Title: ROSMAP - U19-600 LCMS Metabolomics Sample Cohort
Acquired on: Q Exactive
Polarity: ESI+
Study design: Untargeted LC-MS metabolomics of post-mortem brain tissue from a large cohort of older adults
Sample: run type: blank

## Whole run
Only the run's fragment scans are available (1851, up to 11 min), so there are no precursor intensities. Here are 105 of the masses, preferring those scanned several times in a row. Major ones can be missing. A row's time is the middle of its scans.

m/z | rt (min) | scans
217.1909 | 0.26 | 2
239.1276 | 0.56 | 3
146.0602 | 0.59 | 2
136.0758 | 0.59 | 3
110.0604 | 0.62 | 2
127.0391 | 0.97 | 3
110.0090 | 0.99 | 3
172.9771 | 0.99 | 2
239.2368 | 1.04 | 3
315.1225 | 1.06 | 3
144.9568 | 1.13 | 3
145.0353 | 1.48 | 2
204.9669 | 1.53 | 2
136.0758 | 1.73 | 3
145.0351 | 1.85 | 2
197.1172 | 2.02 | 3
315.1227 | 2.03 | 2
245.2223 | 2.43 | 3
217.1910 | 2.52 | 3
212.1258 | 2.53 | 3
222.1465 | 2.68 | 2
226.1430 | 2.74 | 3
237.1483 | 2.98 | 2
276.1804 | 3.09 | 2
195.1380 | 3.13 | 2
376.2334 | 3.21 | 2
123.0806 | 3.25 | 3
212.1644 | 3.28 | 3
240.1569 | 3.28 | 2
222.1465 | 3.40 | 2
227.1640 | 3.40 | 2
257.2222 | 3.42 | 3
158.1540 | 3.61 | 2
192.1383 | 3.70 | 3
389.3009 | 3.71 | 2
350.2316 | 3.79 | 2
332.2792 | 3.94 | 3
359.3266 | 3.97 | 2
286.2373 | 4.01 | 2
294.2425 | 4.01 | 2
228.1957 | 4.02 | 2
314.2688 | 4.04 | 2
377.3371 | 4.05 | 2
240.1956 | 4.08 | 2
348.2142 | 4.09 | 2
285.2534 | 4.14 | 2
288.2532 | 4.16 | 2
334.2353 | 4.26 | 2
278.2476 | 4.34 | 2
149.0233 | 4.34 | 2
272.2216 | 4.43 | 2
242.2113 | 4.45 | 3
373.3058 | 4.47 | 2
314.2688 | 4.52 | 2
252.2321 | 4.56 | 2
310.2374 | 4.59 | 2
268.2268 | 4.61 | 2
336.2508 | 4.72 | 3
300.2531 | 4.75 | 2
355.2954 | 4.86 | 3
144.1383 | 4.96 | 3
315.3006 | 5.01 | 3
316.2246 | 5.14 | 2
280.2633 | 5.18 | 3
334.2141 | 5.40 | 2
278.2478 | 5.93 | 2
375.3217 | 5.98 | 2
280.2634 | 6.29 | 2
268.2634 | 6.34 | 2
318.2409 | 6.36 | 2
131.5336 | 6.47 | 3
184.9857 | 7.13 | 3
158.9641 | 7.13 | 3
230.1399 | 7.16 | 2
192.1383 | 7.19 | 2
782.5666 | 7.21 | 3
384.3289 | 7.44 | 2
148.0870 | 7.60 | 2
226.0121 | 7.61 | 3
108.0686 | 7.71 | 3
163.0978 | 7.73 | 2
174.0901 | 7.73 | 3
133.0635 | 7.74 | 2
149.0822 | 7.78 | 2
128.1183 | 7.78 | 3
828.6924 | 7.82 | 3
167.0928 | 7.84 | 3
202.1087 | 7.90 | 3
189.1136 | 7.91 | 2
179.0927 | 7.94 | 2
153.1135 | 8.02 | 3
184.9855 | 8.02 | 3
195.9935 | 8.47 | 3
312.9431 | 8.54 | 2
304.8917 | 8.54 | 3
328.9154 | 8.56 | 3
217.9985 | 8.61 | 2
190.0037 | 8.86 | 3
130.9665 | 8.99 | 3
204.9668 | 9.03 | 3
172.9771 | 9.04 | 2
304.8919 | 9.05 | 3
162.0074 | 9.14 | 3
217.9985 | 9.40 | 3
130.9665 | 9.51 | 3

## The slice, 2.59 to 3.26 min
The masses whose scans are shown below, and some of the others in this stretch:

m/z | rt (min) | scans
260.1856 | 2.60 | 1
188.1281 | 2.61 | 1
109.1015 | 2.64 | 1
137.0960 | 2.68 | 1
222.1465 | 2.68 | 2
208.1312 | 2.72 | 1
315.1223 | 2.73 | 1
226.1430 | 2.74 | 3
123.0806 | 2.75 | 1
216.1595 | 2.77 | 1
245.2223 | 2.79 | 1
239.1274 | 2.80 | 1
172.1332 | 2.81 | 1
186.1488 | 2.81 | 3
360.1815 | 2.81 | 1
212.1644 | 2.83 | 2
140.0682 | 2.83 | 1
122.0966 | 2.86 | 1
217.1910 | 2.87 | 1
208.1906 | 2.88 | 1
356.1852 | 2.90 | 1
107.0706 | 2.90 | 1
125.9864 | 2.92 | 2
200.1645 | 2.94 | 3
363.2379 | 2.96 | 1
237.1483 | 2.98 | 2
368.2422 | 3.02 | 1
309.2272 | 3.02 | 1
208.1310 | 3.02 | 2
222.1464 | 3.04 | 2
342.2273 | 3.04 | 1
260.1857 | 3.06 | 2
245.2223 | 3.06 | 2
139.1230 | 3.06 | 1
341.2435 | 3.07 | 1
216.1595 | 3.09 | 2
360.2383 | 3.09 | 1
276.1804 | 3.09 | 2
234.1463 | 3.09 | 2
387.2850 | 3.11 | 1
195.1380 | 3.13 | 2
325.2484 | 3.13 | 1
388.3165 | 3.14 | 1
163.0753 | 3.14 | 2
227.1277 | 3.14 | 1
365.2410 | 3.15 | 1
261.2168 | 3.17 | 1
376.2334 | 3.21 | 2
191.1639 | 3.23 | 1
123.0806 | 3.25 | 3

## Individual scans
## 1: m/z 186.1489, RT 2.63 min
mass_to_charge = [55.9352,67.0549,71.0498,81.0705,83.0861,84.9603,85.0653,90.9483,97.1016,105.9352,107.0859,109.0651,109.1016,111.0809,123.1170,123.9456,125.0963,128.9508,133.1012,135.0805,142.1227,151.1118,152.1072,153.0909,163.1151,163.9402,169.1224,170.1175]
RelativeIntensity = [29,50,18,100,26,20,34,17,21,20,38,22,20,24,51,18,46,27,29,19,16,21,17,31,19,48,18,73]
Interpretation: Ion formula C10H20NO2+; adduct and structure open.
Annotated peaks: m/z 170.1175 C9H16NO2+; m/z 169.1224 C10H17O2+; m/z 152.1072 C9H14NO+; m/z 151.1118 C10H15O+; m/z 133.1012 C10H13+; m/z 125.0963 C8H13O+; m/z 123.1170 C9H15+; m/z 111.0809 C7H11O+; m/z 109.1016 C8H13+; m/z 109.0651 C7H9O+; m/z 107.0859 C8H11+; m/z 97.1016 C7H13+; m/z 85.0653 C5H9O+; m/z 83.0861 C6H11+; m/z 81.0705 C6H9+; m/z 71.0498 C4H7O+; m/z 67.0549 C5H7+

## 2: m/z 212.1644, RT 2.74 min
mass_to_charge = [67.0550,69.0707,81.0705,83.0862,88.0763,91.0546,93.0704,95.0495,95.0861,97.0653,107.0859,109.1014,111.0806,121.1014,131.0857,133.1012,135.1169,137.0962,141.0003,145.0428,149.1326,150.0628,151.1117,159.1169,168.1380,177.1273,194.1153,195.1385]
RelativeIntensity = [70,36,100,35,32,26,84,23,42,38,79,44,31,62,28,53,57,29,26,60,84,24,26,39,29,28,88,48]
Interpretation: Ion formula C12H22NO2+; adduct and structure open.
Annotated peaks: m/z 195.1385 C12H19O2+; m/z 177.1273 C12H17O+; m/z 168.1380 C10H18NO+; m/z 159.1169 C12H15+; m/z 151.1117 C10H15O+; m/z 149.1326 C11H17+; m/z 137.0962 C9H13O+; m/z 135.1169 C10H15+; m/z 133.1012 C10H13+; m/z 131.0857 C10H11+; m/z 111.0806 C7H11O+; m/z 109.1014 C8H13+; m/z 107.0859 C8H11+; m/z 97.0653 C6H9O+; m/z 95.0861 C7H11+; m/z 95.0495 C6H7O+; m/z 93.0704 C7H9+; m/z 91.0546 C7H7+; m/z 83.0862 C6H11+; m/z 81.0705 C6H9+; m/z 69.0707 C5H9+; m/z 67.0550 C5H7+

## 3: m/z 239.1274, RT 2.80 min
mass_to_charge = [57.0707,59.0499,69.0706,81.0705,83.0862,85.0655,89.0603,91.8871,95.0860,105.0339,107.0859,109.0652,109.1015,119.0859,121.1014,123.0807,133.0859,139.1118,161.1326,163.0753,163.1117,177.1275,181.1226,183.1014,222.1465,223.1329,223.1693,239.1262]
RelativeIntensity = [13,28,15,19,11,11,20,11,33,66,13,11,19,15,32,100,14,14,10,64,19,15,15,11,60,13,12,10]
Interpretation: Ion C13H19O4+, likely [M+H]+ of C13H18O4; structure open.
Annotated peaks: m/z 239.1262 precursor; m/z 183.1014 C10H15O3+; m/z 181.1226 C11H17O2+; m/z 177.1275 C12H17O+; m/z 163.1117 C11H15O+; m/z 163.0753 C10H11O2+; m/z 161.1326 C12H17+; m/z 139.1118 C9H15O+; m/z 133.0859 C6H13O3+; m/z 123.0807 C8H11O+; m/z 119.0859 C9H11+; m/z 109.1015 C8H13+; m/z 109.0652 C7H9O+; m/z 107.0859 C8H11+; m/z 105.0339 C7H5O+; m/z 95.0860 C7H11+; m/z 89.0603 C4H9O2+; m/z 85.0655 C5H9O+; m/z 83.0862 C6H11+; m/z 81.0705 C6H9+; m/z 69.0706 C5H9+; m/z 59.0499 C3H7O+; m/z 57.0707 C4H9+

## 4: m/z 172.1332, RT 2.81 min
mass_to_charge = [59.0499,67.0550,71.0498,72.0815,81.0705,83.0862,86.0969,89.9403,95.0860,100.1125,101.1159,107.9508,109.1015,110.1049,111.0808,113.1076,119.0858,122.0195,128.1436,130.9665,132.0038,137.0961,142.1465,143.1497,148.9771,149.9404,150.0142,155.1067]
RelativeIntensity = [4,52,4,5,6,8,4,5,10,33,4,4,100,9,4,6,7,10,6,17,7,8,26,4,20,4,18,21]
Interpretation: Ion formula C9H18NO2+; adduct and structure open.
Annotated peaks: m/z 155.1067 C9H15O2+; m/z 137.0961 C9H13O+; m/z 119.0858 C9H11+; m/z 109.1015 C8H13+; m/z 95.0860 C7H11+; m/z 83.0862 C6H11+; m/z 81.0705 C6H9+; m/z 67.0550 C5H7+

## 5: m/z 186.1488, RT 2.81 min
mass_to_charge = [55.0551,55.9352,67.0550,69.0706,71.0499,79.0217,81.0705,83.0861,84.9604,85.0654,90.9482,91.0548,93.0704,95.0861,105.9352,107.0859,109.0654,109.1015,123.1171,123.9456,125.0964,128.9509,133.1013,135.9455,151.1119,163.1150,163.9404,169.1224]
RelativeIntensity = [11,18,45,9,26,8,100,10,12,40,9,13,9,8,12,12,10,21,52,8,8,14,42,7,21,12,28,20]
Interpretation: Ion C10H20NO2+, likely [M+NH4]+ of C10H16O2; structure open.
Annotated peaks: m/z 169.1224 C10H17O2+; m/z 151.1119 C10H15O+; m/z 133.1013 C10H13+; m/z 125.0964 C8H13O+; m/z 123.1171 C9H15+; m/z 109.1015 C8H13+; m/z 109.0654 C7H9O+; m/z 107.0859 C8H11+; m/z 95.0861 C7H11+; m/z 93.0704 C7H9+; m/z 91.0548 C7H7+; m/z 85.0654 C5H9O+; m/z 83.0861 C6H11+; m/z 81.0705 C6H9+; m/z 71.0499 C4H7O+; m/z 69.0706 C5H9+; m/z 67.0550 C5H7+; m/z 55.0551 C4H7+

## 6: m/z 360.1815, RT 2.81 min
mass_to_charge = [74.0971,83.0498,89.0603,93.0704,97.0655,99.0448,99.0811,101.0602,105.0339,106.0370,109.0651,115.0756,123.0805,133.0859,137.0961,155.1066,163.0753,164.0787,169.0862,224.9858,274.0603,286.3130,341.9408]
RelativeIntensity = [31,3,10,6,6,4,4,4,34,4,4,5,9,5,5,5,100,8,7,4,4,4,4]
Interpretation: Ion formula C20H26NO5+; adduct and structure open.
Annotated peaks: m/z 169.0862 C9H13O3+; m/z 163.0753 C10H11O2+; m/z 155.1066 C9H15O2+; m/z 137.0961 C9H13O+; m/z 123.0805 C8H11O+; m/z 115.0756 C6H11O2+; m/z 105.0339 C7H5O+; m/z 101.0602 C5H9O2+; m/z 99.0448 C5H7O2+; m/z 97.0655 C6H9O+; m/z 93.0704 C7H9+

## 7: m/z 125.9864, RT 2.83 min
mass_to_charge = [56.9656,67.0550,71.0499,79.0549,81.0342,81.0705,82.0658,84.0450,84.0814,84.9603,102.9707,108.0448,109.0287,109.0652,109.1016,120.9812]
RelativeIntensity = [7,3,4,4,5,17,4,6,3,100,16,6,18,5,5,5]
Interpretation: Reads as calcium adduct ion (CaC3H4NO2+).

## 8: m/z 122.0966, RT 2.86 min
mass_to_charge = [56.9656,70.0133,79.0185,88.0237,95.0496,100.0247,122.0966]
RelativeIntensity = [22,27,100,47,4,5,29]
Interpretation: Tentative composition C8H12N+. The call may need more than this one scan. Much of the strong signal is not assigned to this ion.

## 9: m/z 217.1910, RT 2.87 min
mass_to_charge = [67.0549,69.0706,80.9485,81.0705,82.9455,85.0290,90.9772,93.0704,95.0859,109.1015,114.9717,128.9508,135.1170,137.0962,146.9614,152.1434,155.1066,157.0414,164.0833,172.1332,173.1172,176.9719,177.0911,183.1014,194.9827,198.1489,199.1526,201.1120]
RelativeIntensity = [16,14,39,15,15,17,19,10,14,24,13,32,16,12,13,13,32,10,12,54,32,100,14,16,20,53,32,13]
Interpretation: Tentative composition C11H25N2O2+. This ion alone may not settle the call. Much of the strong signal is not assigned to this ion.

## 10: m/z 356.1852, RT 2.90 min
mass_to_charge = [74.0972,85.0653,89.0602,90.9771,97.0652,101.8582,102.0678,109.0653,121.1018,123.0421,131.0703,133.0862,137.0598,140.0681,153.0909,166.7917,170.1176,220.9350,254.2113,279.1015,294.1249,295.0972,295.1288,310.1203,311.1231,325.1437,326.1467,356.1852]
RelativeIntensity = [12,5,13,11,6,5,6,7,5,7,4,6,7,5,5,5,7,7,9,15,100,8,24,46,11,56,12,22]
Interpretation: Ion formula C21H26NO4+; adduct and structure open.

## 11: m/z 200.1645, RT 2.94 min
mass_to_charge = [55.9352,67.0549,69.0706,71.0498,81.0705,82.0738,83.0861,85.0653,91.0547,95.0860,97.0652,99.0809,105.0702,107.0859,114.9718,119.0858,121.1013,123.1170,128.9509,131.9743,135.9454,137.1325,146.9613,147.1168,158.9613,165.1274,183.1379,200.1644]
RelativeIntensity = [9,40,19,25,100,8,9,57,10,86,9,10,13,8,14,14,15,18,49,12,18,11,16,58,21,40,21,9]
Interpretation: Ion formula C11H22NO2+; adduct and structure open.
Annotated peaks: m/z 200.1644 precursor; m/z 183.1379 C11H19O2+; m/z 165.1274 C11H17O+; m/z 147.1168 C11H15+; m/z 137.1325 C10H17+; m/z 123.1170 C9H15+; m/z 119.0858 C9H11+; m/z 107.0859 C8H11+; m/z 105.0702 C8H9+; m/z 99.0809 C6H11O+; m/z 97.0652 C6H9O+; m/z 95.0860 C7H11+; m/z 91.0547 C7H7+; m/z 85.0653 C5H9O+; m/z 83.0861 C6H11+; m/z 81.0705 C6H9+; m/z 71.0498 C4H7O+; m/z 69.0706 C5H9+; m/z 67.0549 C5H7+

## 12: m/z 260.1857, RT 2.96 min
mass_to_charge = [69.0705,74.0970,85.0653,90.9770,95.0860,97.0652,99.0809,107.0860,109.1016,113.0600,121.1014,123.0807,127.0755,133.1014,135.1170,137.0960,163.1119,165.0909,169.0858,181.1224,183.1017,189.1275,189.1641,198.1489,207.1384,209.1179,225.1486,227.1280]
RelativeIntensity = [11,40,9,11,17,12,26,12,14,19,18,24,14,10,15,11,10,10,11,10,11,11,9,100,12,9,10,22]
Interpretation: Ion formula C13H26NO4+; adduct and structure open.
Annotated peaks: m/z 225.1486 C13H21O3+; m/z 207.1384 C13H19O2+; m/z 198.1489 C11H20NO2+; m/z 189.1275 C13H17O+; m/z 183.1017 C10H15O3+; m/z 181.1224 C11H17O2+; m/z 165.0909 C10H13O2+; m/z 163.1119 C11H15O+; m/z 137.0960 C9H13O+; m/z 135.1170 C10H15+; m/z 133.1014 C10H13+; m/z 127.0755 C7H11O2+; m/z 123.0807 C8H11O+; m/z 113.0600 C6H9O2+; m/z 109.1016 C8H13+; m/z 107.0860 C8H11+; m/z 99.0809 C6H11O+; m/z 97.0652 C6H9O+; m/z 95.0860 C7H11+; m/z 85.0653 C5H9O+; m/z 69.0705 C5H9+

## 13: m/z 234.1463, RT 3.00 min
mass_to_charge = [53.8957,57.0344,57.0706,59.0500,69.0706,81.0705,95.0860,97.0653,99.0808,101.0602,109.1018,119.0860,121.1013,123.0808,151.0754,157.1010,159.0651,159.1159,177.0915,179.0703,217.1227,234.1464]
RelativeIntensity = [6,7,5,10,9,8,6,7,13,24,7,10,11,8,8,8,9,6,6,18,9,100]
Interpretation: Ion C12H21NNaO2+, likely [M+Na]+ of C12H21NO2; structure open. This ion alone may not settle the call.
Annotated peaks: m/z 234.1464 precursor; m/z 157.1010 C12H13+; m/z 151.0754 C9H11O2+; m/z 123.0808 C8H11O+; m/z 119.0860 C9H11+; m/z 109.1018 C8H13+; m/z 101.0602 C5H9O2+; m/z 99.0808 C6H11O+; m/z 97.0653 C6H9O+; m/z 95.0860 C7H11+; m/z 81.0705 C6H9+; m/z 69.0706 C5H9+; m/z 59.0500 C3H7O+; m/z 57.0706 C4H9+; m/z 57.0344 C3H5O+

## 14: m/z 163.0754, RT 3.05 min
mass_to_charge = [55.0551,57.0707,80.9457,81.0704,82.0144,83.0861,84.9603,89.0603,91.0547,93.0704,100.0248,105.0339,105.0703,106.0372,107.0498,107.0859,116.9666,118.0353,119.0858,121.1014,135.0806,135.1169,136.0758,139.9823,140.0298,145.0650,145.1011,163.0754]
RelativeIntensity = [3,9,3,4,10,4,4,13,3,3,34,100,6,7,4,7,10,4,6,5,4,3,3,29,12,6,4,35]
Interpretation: Ion formula C10H11O2+; adduct and structure open.
Annotated peaks: m/z 163.0754 precursor; m/z 145.0650 C10H9O+; m/z 135.0806 C9H11O+; m/z 119.0858 C9H11+; m/z 107.0859 C8H11+; m/z 105.0703 C8H9+; m/z 105.0339 C7H5O+

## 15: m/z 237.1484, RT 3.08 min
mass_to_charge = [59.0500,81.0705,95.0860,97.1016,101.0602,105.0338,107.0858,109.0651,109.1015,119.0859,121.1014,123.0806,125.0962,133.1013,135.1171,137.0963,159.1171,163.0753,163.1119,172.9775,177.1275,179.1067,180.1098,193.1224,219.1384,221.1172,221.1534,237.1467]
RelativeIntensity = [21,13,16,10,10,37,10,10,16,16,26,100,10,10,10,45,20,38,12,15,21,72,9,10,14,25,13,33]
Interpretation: Ion formula C14H21O3+; adduct and structure open.
Annotated peaks: m/z 237.1467 precursor; m/z 221.1172 C13H17O3+; m/z 219.1384 C14H19O2+; m/z 193.1224 C12H17O2+; m/z 179.1067 C11H15O2+; m/z 177.1275 C12H17O+; m/z 163.1119 C11H15O+; m/z 163.0753 C10H11O2+; m/z 159.1171 C12H15+; m/z 137.0963 C9H13O+; m/z 135.1171 C10H15+; m/z 133.1013 C10H13+; m/z 125.0962 C8H13O+; m/z 123.0806 C8H11O+; m/z 119.0859 C9H11+; m/z 109.1015 C8H13+; m/z 109.0651 C7H9O+; m/z 107.0858 C8H11+; m/z 105.0338 C7H5O+; m/z 101.0602 C5H9O2+; m/z 97.1016 C7H13+; m/z 95.0860 C7H11+; m/z 81.0705 C6H9+; m/z 59.0500 C3H7O+

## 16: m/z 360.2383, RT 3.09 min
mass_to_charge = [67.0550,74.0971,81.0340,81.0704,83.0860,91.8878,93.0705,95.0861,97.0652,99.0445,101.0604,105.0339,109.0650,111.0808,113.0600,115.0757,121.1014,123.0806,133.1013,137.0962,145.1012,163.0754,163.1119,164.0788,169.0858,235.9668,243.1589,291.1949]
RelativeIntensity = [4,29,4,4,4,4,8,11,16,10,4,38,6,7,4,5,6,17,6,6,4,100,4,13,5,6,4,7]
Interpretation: Tentative composition C18H34NO6+. This ion alone may not settle the call.
Annotated peaks: m/z 243.1589 C13H23O4+; m/z 169.0858 C9H13O3+; m/z 163.1119 C11H15O+; m/z 163.0754 C10H11O2+; m/z 145.1012 C11H13+; m/z 137.0962 C9H13O+; m/z 133.1013 C10H13+; m/z 123.0806 C8H11O+; m/z 115.0757 C6H11O2+; m/z 113.0600 C6H9O2+; m/z 111.0808 C7H11O+; m/z 109.0650 C7H9O+; m/z 105.0339 C7H5O+; m/z 101.0604 C5H9O2+; m/z 99.0445 C5H7O2+; m/z 97.0652 C6H9O+; m/z 95.0861 C7H11+; m/z 93.0705 C7H9+; m/z 83.0860 C6H11+; m/z 81.0704 C6H9+; m/z 81.0340 C5H5O+; m/z 74.0971 C4H12N+; m/z 67.0550 C5H7+

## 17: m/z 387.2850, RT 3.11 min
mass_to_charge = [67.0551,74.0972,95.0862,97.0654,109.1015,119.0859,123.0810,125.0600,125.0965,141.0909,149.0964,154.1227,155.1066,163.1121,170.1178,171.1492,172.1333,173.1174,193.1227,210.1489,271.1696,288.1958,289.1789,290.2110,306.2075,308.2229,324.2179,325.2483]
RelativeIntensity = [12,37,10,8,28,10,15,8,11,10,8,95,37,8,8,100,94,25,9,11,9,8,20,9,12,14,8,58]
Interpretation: Tentative composition C20H39N2O5+.
Annotated peaks: m/z 324.2179 C18H30NO4+; m/z 308.2229 C18H30NO3+; m/z 306.2075 C18H28NO3+; m/z 288.1958 C18H26NO2+; m/z 210.1489 C12H20NO2+; m/z 193.1227 C12H17O2+; m/z 173.1174 C9H17O3+; m/z 172.1333 C9H18NO2+; m/z 171.1492 C9H19N2O+; m/z 170.1178 C9H16NO2+; m/z 163.1121 C11H15O+; m/z 155.1066 C9H15O2+; m/z 154.1227 C9H16NO+; m/z 149.0964 C10H13O+; m/z 141.0909 C8H13O2+; m/z 125.0965 C8H13O+; m/z 125.0600 C7H9O2+; m/z 123.0810 C8H11O+; m/z 119.0859 C9H11+; m/z 109.1015 C8H13+; m/z 97.0654 C6H9O+; m/z 95.0862 C7H11+; m/z 74.0972 C4H12N+; m/z 67.0551 C5H7+
Possible structures for C20H38N2O5 [M+H]+ (probability): CC1OC1CCCOCCN(C)C(=O)CCCCCNC(=O)OC(C)(C)C, p=14%; other, p=86%

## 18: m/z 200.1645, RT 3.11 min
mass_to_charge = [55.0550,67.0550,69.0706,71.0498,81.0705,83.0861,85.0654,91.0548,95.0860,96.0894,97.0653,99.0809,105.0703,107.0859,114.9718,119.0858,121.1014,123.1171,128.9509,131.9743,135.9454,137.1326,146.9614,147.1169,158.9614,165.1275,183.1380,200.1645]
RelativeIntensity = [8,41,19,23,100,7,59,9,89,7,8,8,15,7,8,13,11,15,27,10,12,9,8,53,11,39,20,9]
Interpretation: Ion formula C11H22NO2+; adduct and structure open.
Annotated peaks: m/z 200.1645 precursor; m/z 183.1380 C11H19O2+; m/z 165.1275 C11H17O+; m/z 147.1169 C11H15+; m/z 137.1326 C10H17+; m/z 123.1171 C9H15+; m/z 119.0858 C9H11+; m/z 107.0859 C8H11+; m/z 105.0703 C8H9+; m/z 99.0809 C6H11O+; m/z 97.0653 C6H9O+; m/z 95.0860 C7H11+; m/z 91.0548 C7H7+; m/z 85.0654 C5H9O+; m/z 83.0861 C6H11+; m/z 81.0705 C6H9+; m/z 71.0498 C4H7O+; m/z 69.0706 C5H9+; m/z 67.0550 C5H7+; m/z 55.0550 C4H7+

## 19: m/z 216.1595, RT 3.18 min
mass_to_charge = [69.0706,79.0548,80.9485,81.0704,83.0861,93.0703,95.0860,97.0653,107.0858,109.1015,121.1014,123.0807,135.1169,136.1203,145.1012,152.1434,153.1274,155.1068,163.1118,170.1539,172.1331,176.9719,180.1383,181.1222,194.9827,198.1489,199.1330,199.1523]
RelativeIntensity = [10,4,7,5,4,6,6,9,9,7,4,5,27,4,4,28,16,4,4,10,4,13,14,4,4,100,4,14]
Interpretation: Ion C11H22NO3+, likely [M+H]+ of C11H21NO3; structure open.
Annotated peaks: m/z 198.1489 C11H20NO2+; m/z 181.1222 C11H17O2+; m/z 180.1383 C11H18NO+; m/z 172.1331 C9H18NO2+; m/z 170.1539 C10H20NO+; m/z 163.1118 C11H15O+; m/z 155.1068 C9H15O2+; m/z 153.1274 C10H17O+; m/z 152.1434 C10H18N+; m/z 145.1012 C11H13+; m/z 135.1169 C10H15+; m/z 123.0807 C8H11O+; m/z 109.1015 C8H13+; m/z 107.0858 C8H11+; m/z 97.0653 C6H9O+; m/z 95.0860 C7H11+; m/z 93.0703 C7H9+; m/z 83.0861 C6H11+; m/z 81.0704 C6H9+; m/z 69.0706 C5H9+
Possible structures for C11H21NO3 [M+H]+ (probability): 11-amino-11-oxoundecanoic acid, NC(=O)CCCCCCCCCC(=O)O (in silico), p=17%; other, p=83%

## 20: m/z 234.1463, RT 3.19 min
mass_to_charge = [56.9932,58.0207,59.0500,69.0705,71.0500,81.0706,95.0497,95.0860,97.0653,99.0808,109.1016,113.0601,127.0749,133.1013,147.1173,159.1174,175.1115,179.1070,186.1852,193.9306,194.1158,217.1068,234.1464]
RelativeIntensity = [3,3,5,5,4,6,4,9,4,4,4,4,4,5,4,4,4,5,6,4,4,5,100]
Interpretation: Ion formula C12H21NNaO2+; adduct and structure open. This ion alone may not settle the call.
Annotated peaks: m/z 234.1464 precursor; m/z 194.1158 C9H17NNaO2+; m/z 179.1070 C11H15O2+; m/z 175.1115 C12H15O+; m/z 159.1174 C12H15+; m/z 147.1173 C11H15+; m/z 133.1013 C10H13+; m/z 127.0749 C7H11O2+; m/z 113.0601 C6H9O2+; m/z 109.1016 C8H13+; m/z 99.0808 C6H11O+; m/z 97.0653 C6H9O+; m/z 95.0860 C7H11+; m/z 95.0497 C6H7O+; m/z 81.0706 C6H9+; m/z 71.0500 C4H7O+; m/z 69.0705 C5H9+; m/z 59.0500 C3H7O+

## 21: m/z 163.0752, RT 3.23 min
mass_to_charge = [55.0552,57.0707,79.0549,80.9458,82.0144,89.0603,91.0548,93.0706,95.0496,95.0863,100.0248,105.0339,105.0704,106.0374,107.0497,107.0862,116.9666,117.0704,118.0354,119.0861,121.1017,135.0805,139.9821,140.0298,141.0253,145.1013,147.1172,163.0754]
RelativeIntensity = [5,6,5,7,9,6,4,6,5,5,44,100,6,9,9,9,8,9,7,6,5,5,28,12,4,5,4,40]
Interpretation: Ion formula C10H11O2+; adduct and structure open. Possibly formed in the source.
Annotated peaks: m/z 163.0754 precursor; m/z 135.0805 C9H11O+; m/z 119.0861 C9H11+; m/z 117.0704 C9H9+; m/z 107.0862 C8H11+; m/z 107.0497 C7H7O+; m/z 105.0704 C8H9+; m/z 105.0339 C7H5O+; m/z 95.0496 C6H7O+; m/z 93.0706 C7H9+; m/z 91.0548 C7H7+; m/z 79.0549 C6H7+; m/z 55.0552 C4H7+

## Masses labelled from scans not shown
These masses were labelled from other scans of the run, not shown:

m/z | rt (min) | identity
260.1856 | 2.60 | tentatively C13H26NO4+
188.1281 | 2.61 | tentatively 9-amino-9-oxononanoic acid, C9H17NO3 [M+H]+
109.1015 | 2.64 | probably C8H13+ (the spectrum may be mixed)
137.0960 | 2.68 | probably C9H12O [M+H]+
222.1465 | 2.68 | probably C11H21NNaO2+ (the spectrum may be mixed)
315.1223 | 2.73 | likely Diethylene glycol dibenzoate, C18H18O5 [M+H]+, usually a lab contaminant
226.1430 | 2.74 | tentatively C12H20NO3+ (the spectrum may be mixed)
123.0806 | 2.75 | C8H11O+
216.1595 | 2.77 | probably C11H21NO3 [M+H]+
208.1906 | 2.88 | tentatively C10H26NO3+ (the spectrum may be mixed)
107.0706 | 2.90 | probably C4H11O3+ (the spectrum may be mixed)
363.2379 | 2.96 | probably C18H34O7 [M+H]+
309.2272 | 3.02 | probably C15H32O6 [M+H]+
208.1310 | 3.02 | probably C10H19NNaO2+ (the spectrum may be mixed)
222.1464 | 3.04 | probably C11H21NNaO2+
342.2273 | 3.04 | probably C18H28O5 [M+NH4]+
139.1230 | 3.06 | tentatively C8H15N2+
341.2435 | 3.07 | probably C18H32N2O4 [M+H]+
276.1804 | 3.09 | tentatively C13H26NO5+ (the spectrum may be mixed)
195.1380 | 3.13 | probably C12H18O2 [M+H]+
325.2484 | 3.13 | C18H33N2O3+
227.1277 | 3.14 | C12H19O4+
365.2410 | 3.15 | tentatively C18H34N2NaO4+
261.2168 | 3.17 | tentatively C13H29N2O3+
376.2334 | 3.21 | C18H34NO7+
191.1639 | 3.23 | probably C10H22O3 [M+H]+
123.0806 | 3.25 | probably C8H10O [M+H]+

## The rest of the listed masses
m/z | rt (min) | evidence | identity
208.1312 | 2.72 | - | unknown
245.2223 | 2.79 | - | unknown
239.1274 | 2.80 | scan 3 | probably C13H18O4 [M+H]+
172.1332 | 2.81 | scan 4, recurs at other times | C9H18NO2+ (perhaps background, or a peak's tail)
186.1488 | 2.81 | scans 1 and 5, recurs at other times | probably C10H16O2 [M+NH4]+ (perhaps background, or a peak's tail)
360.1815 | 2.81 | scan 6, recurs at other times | C20H26NO5+ (perhaps background, or a peak's tail)
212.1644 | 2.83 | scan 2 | C12H22NO2+
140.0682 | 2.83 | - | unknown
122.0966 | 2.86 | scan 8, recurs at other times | tentatively C8H12N+ (the spectrum may be mixed) (perhaps background, or a peak's tail)
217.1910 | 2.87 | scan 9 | tentatively C11H25N2O2+ (the spectrum may be mixed)
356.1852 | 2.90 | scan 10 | probably C21H26NO4+
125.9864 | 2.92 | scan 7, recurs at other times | probably a calcium adduct ion (perhaps background, or a peak's tail)
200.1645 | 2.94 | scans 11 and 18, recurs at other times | C11H22NO2+ (perhaps background, or a peak's tail)
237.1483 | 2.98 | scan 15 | C14H21O3+
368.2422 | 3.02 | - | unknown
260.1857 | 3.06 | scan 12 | C13H26NO4+
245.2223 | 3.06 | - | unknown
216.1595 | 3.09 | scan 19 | probably C11H21NO3 [M+H]+
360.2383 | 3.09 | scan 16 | tentatively C18H34NO6+
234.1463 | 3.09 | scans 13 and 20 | probably C12H21NO2 [M+Na]+
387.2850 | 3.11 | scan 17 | tentatively C20H39N2O5+
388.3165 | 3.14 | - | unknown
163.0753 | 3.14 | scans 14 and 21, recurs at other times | C10H11O2+ (perhaps background, or a peak's tail)